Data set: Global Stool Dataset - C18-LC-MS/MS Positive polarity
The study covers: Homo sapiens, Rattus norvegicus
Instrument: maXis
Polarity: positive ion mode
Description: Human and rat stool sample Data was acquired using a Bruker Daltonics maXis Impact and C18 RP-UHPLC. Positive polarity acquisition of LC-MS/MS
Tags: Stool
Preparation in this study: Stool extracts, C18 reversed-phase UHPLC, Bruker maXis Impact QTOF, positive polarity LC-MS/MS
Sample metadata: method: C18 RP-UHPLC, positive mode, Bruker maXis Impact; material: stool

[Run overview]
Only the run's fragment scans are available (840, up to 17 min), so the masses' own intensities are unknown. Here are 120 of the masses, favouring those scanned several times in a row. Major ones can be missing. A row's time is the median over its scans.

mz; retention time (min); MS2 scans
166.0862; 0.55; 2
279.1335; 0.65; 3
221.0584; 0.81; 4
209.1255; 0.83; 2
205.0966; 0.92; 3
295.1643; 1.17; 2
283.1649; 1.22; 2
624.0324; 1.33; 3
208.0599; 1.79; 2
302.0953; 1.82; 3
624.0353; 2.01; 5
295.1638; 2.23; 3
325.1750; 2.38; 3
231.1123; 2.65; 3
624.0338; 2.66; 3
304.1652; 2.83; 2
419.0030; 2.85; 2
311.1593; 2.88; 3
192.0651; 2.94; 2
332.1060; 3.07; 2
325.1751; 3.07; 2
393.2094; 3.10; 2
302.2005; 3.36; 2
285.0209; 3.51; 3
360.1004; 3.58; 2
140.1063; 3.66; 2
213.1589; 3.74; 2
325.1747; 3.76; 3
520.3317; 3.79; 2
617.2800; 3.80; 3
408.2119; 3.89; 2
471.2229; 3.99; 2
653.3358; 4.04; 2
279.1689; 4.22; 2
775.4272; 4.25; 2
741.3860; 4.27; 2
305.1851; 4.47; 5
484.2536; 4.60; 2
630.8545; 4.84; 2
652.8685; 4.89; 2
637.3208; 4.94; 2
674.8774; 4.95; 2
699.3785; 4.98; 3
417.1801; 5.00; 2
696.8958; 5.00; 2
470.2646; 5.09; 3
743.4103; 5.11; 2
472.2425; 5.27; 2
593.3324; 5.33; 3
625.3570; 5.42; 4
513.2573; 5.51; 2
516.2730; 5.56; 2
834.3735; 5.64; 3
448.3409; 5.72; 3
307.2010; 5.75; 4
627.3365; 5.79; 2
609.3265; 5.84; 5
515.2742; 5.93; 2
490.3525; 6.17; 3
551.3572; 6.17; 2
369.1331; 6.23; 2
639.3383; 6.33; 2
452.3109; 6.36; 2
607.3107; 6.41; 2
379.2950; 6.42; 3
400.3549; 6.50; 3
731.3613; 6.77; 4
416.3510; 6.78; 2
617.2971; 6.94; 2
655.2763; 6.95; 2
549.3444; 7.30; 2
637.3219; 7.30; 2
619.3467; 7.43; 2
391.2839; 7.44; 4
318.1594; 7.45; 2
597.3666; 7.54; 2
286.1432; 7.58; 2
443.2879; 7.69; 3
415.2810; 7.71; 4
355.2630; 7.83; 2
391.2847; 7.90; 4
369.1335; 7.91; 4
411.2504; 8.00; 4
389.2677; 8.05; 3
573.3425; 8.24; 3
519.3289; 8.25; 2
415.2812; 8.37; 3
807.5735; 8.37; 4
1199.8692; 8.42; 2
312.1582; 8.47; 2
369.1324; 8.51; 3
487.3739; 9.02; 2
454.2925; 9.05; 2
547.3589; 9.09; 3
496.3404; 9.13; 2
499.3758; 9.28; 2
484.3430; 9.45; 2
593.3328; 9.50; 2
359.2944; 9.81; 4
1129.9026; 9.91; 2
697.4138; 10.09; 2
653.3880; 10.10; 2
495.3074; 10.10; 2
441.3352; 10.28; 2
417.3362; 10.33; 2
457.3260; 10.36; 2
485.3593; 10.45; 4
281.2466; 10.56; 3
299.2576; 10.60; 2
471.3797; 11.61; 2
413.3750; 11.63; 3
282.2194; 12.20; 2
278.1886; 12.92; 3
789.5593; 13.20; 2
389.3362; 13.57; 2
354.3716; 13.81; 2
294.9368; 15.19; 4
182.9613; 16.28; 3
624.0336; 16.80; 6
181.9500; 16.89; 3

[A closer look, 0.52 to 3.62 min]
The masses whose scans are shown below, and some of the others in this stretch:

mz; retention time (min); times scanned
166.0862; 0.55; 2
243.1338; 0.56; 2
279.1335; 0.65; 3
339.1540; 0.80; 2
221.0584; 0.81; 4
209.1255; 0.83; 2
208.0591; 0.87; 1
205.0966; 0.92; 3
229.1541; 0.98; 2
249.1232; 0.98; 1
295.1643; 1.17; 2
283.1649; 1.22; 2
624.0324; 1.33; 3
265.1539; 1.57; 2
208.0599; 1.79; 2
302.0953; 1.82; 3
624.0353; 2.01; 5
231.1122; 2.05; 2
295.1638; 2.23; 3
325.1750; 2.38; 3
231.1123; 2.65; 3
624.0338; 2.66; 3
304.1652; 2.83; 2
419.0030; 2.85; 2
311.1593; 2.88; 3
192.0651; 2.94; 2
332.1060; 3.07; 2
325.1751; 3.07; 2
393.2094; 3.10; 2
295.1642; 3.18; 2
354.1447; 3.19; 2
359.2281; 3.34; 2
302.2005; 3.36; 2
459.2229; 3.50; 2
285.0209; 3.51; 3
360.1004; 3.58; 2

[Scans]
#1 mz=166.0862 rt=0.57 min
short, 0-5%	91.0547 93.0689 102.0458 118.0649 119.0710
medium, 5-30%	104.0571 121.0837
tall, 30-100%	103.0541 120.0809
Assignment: Composition C9H12NO2+; not identified further.
Peaks: 91.0547: C7H7+ (C2H5NO2 lost); 103.0541: C8H7+ (CH5NO2 lost); 120.0809: C8H10N+ (CH2O2 lost)

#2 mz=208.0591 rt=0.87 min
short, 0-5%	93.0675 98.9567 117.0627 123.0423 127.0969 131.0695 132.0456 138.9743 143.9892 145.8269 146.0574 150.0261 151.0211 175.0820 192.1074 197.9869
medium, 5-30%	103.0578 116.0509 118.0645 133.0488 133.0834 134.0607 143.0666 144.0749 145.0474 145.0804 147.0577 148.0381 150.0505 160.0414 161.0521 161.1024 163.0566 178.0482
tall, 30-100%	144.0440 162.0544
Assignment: Tentative composition C10H10NO4+. This ion alone may not settle the call.
Peaks: 118.0645: C8H8N+ (C2H2O4 lost); 144.0440: C9H6NO+ (CH2O2 + H2O lost); 148.0381: C8H6NO2+ (C2H4O2 lost); 162.0544: C9H8NO2+ (CH2O2 lost)

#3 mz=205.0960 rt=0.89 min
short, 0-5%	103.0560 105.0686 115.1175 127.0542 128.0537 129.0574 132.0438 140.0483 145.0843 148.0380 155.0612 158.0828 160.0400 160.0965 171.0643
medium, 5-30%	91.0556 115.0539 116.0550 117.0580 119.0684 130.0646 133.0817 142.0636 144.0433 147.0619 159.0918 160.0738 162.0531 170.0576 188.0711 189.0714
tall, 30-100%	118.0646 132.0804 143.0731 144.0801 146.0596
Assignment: C11H12N2O2, seen as [M+H]+. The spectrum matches Tryptophan, NC(Cc1c[nH]c2ccccc12)C(=O)O (MSI level 2). Compound class: Organoheterocyclic compounds / Indoles and derivatives.
Peaks: 115.0539: C9H7+ (C2H6N2O2 lost); 118.0646: C8H8N+ from *c1c[nH]c2ccccc12; 127.0542: C10H7+ (CH6N2O2 lost); 130.0646: C9H8N+ indolylmethyl (quinolinium); 132.0804: C9H10N+ from *Cc1c[nH]c2ccccc12; 142.0636: C10H8N+ (CH5NO2 lost); 143.0731: C10H9N+•; 144.0801: C10H10N+ (CH3NO2 lost); 146.0596: C9H8NO+ (C2H5NO lost); 159.0918: C10H11N2+ tryptophan immonium

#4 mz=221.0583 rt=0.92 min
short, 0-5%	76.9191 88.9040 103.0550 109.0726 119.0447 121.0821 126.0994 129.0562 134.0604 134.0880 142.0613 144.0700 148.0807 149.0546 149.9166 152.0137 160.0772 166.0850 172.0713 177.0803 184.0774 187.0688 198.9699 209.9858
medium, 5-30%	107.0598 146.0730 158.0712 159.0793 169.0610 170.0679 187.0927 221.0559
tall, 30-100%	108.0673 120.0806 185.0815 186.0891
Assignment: Ion C10H10ClN4+, likely [M+H]+ of C10H9ClN4; structure open.
Structure candidates for C10H9ClN4 [M+H]+, most likely first: 4-N-(6-chloropyridazin-3-yl)benzene-1,4-diamine, Nc1ccc(Nc2ccc(Cl)nn2)cc1 (0.28); 4-N-(5-chloropyrimidin-2-yl)benzene-1,4-diamine, Nc1ccc(Nc2ncc(Cl)cn2)cc1 (0.04); Nc1ccc(Nc2nccc(Cl)n2)cc1 (in silico) (0.03); other (0.65)
Peaks: 107.0598: C6H7N2+; 108.0673: C6H8N2+•; 120.0806: C8H10N+; 158.0712: C9H8N3+ (CH2ClN lost); 185.0815: C10H9N4+ (HCl lost); 186.0891: C10H10N4+•; 221.0559: C10H10ClN4+ precursor

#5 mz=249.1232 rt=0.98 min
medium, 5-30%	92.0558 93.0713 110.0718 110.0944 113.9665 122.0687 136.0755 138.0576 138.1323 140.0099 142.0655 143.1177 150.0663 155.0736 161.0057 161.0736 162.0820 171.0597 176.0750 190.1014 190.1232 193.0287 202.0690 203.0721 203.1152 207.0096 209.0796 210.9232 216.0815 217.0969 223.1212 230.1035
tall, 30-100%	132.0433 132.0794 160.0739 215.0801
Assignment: Tentative composition C13H17N2O3+.

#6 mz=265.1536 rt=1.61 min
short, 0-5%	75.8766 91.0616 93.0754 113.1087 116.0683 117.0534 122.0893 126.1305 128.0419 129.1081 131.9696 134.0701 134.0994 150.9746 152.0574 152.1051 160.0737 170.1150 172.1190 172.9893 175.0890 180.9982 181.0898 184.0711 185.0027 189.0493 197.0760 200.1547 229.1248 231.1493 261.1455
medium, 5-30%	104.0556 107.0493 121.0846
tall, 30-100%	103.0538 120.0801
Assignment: Ion C14H21N2O3+, likely [M+H]+ of C14H20N2O3; structure open. Class: Carboxylic acids and derivatives.
Peaks: 103.0538: C8H7+; 107.0493: C7H7O+; 117.0534: C5H9O3+; 120.0801: C8H10N+

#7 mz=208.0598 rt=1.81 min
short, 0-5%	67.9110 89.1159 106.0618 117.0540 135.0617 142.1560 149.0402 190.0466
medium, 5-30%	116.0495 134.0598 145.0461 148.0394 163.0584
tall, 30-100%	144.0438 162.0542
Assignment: Ion C10H10NO4+, likely [M+H]+ of C10H9NO4; structure open. Class: Indoles and derivatives.
Structure candidates for C10H9NO4 [M+H]+, most likely first: 2-(7-hydroxy-2-oxo-1,3-dihydroindol-3-yl)acetic acid, O=C(O)CC1C(=O)Nc2c(O)cccc21 (0.14); 2-(6-hydroxy-2-oxo-1,3-dihydroindol-3-yl)acetic acid, O=C(O)CC1C(=O)Nc2cc(O)ccc21 (0.05); 2-(5-hydroxy-2-oxo-1,3-dihydroindol-3-yl)acetic acid, O=C(O)CC1C(=O)Nc2ccc(O)cc21 (in silico) (0.03); other (0.78)
Peaks: 116.0495: C8H6N+ (C2H4O4 lost); 134.0598: C8H8NO+ (C2H2O3 lost); 144.0438: C9H6NO+ (CH2O2 + H2O lost); 148.0394: C8H6NO2+ (C2H4O2 lost); 162.0542: C9H8NO2+ (CH2O2 lost)

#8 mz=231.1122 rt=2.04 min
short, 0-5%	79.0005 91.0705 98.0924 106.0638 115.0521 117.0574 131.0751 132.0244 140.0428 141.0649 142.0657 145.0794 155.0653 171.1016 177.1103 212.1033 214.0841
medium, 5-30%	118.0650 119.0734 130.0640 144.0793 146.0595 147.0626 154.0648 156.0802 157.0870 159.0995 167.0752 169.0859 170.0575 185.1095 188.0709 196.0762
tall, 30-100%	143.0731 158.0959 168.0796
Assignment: Tentative: Tetrahydroharman-3-carboxylic acid (C13H14N2O2, [M+H]+), CC1NC(C(=O)O)Cc2c1[nH]c1ccccc21, or a close isomer. (Alkaloids and derivatives > Harmala alkaloids).
Peaks: 118.0650: C8H8N+; 130.0640: C9H8N+; 143.0731: C10H9N+•; 146.0595: C9H8NO+ (C4H7NO lost); 154.0648: C11H8N+ (C2H7NO2 lost); 156.0802: C11H10N+ (C2H5NO2 lost); 157.0870: C11H11N+•; 158.0959: C11H12N+ (C2H3NO2 lost); 168.0796: C12H10N+ (CH5NO2 lost); 188.0709: C11H10NO2+ (C2H5N lost)

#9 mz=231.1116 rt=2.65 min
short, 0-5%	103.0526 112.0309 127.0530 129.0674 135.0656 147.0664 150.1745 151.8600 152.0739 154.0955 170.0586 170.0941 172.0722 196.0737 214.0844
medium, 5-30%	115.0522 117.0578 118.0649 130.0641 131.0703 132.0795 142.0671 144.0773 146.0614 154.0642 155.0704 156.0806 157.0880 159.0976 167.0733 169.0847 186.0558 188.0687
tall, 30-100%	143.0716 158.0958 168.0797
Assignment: [M+H]+ of C13H14N2O2. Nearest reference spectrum Tetrahydroharman-3-carboxylic acid, CC1NC(C(=O)O)Cc2c1[nH]c1ccccc21; the fit is partial, so an isomer is as likely. Class: Alkaloids and derivatives / Harmala alkaloids.
Peaks: 118.0649: C8H8N+; 127.0530: C10H7+; 130.0641: C9H8N+; 143.0716: C10H9N+•; 154.0642: C11H8N+ (C2H7NO2 lost); 156.0806: C11H10N+ (C2H5NO2 lost); 158.0958: C11H12N+ (C2H3NO2 lost); 168.0797: C12H10N+ (CH5NO2 lost)

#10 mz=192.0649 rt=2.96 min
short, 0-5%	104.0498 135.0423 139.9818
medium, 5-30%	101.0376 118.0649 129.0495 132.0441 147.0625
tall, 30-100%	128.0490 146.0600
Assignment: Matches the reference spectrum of (2-oxo-2,3-dihydro-1H-indol-3-yl)acetic acid. Formula C10H9NO3, ion [M+H]+, structure c12ccccc1N=C(O)C2CC(=O)O. The isomer 2-oxo-1,2,3,4-tetrahydroquinoline-4-carboxylic acid (O=C1CC(C(=O)O)c2ccccc2N1) fits about as well. Belongs to Organoheterocyclic compounds / Indoles and derivatives.
Peaks: 101.0376: C8H5+ (C2H5NO3 lost); 104.0498: C7H6N+ (C3H4O3 lost); 118.0649: C8H8N+ (C2H2O3 lost); 128.0490: C9H6N+ (CH2O2 + H2O lost); 132.0441: C8H6NO+ (C2H4O2 lost); 146.0600: C9H8NO+ (CH2O2 lost)

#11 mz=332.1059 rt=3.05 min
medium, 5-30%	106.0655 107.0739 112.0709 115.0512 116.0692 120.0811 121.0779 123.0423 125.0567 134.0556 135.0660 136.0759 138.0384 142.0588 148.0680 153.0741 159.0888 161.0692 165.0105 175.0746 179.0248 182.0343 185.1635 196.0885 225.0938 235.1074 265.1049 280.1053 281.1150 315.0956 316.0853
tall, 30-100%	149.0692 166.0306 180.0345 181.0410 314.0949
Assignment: Ion C16H18N3O3S+, likely [M+H]+ of C16H17N3O3S; structure open. Class: Benzimidazoles.
Structure candidates for C16H17N3O3S [M+H]+, most likely first: COc1ccc2nc(SCc3[nH]cc(C)c(=O)c3CO)[nH]c2c1 (in silico) (0.16); COc1ccc2nc(S(=O)Cc3[nH]cc(C)c(=O)c3C)[nH]c2c1 (0.05); other (0.79)
Peaks: 106.0655: C7H8N+; 116.0692: C5H10NO2+; 120.0811: C8H10N+; 134.0556: C3H8N3O3+; 136.0759: C8H10NO+; 165.0105: C7H5N2OS+; 166.0306: C8H8NOS+; 175.0746: C11H11O2+; 180.0345: C8H8N2OS+•; 235.1074: C12H15N2O3+ (C4H3NS lost); 281.1150: C16H15N3O2+•; 314.0949: C16H16N3O2S+ (H2O lost)

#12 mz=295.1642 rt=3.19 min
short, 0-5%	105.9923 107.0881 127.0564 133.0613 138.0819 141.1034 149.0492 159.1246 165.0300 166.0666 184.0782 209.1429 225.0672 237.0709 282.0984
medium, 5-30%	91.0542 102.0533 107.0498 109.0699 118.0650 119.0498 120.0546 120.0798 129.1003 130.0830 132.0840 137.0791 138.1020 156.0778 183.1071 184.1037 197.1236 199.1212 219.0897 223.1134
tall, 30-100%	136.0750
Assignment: Ion C15H23N2O4+, likely [M+H]+ of C15H22N2O4; structure open. Class: Carboxylic acids and derivatives.
Peaks: 91.0542: C7H7+; 118.0650: C8H8N+; 120.0798: C8H10N+; 133.0613: C4H9N2O3+; 136.0750: C8H10NO+; 199.1212: C13H15N2+

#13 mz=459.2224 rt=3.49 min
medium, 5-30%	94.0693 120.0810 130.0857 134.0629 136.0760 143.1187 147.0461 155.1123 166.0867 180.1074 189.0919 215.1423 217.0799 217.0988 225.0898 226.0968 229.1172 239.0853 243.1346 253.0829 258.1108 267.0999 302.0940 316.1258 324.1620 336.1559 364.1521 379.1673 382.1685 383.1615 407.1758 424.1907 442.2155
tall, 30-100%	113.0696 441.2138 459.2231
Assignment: Fragments with one fitting formula: 136.0760 C8H10NO+, 120.0810 C8H10N+. No formula scored well. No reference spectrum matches.

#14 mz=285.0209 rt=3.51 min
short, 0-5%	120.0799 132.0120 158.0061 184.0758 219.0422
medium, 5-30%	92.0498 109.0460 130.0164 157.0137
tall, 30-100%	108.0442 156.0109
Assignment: Likely Sulfachloropyridazine, Nc1ccc(S(=O)(=O)Nc2ccc(Cl)nn2)cc1 (C10H9ClN4O2S, [M+H]+). Class: Benzene and substituted derivatives.
Structure candidates for C10H9ClN4O2S [M+H]+, most likely first: Sulfachloropyridazine, Nc1ccc(S(=O)(=O)Nc2ccc(Cl)nn2)cc1 (0.90); Sulfaclozine, Nc1ccc(S(=O)(=O)Nc2cncc(Cl)n2)cc1 (0.04); other (0.06)
Peaks: 92.0498: C6H6N+ from *c1ccc(N)cc1; 108.0442: C6H6NO+; 130.0164: C4H5ClN3+ from *Nc1ccc(Cl)nn1; 156.0109: C6H6NO2S+ from *S(=O)(=O)c1ccc(N)cc1

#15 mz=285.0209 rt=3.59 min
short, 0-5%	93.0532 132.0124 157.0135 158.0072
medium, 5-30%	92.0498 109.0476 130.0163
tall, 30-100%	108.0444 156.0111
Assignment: Likely Sulfachloropyridazine, Nc1ccc(S(=O)(=O)Nc2ccc(Cl)nn2)cc1 (C10H9ClN4O2S, [M+H]+). Class: Benzene and substituted derivatives.
Structure candidates for C10H9ClN4O2S [M+H]+, most likely first: Sulfachloropyridazine, Nc1ccc(S(=O)(=O)Nc2ccc(Cl)nn2)cc1 (0.90); Sulfaclozine, Nc1ccc(S(=O)(=O)Nc2cncc(Cl)n2)cc1 (0.04); other (0.06)
Peaks: 92.0498: C6H6N+ from *c1ccc(N)cc1; 108.0444: C6H6NO+; 130.0163: C4H5ClN3+ from *Nc1ccc(Cl)nn1; 156.0111: C6H6NO2S+ from *S(=O)(=O)c1ccc(N)cc1

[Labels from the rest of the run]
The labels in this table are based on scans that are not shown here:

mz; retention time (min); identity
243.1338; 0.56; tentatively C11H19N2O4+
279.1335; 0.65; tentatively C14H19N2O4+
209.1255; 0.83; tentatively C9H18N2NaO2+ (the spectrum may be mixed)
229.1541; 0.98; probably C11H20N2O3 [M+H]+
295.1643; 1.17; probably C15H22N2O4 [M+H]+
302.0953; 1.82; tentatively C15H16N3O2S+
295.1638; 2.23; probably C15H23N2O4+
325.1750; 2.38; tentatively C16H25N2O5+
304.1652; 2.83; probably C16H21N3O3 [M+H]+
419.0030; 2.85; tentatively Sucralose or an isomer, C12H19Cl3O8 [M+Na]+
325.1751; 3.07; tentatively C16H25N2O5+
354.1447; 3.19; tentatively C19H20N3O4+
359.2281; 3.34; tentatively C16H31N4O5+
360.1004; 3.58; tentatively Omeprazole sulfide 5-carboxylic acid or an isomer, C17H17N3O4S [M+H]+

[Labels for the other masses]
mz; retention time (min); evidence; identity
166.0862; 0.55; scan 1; C9H12NO2+
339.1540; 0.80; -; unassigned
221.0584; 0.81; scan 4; probably C10H9ClN4 [M+H]+
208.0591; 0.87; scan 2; tentatively C10H10NO4+
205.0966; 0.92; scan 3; putatively Tryptophan, C11H12N2O2 [M+H]+
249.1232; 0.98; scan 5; tentatively C13H17N2O3+
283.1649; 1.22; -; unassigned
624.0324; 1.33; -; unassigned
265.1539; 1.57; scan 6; probably C14H20N2O3 [M+H]+
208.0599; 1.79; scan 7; probably C10H9NO4 [M+H]+
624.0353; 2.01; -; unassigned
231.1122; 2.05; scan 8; tentatively Tetrahydroharman-3-carboxylic acid or an isomer, C13H14N2O2 [M+H]+
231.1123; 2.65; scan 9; tentatively Tetrahydroharman-3-carboxylic acid or an isomer, C13H14N2O2 [M+H]+
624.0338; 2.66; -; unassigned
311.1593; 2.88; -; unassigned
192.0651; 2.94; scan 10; putatively (2-oxo-2,3-dihydro-1H-indol-3-yl)acetic acid or an isomer, C10H9NO3 [M+H]+
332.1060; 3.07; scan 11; probably C16H17N3O3S [M+H]+
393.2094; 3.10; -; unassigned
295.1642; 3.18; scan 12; probably C15H22N2O4 [M+H]+
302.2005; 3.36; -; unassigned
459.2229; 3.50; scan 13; unassigned
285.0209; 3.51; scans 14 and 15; likely Sulfachloropyridazine, C10H9ClN4O2S [M+H]+, often an added standard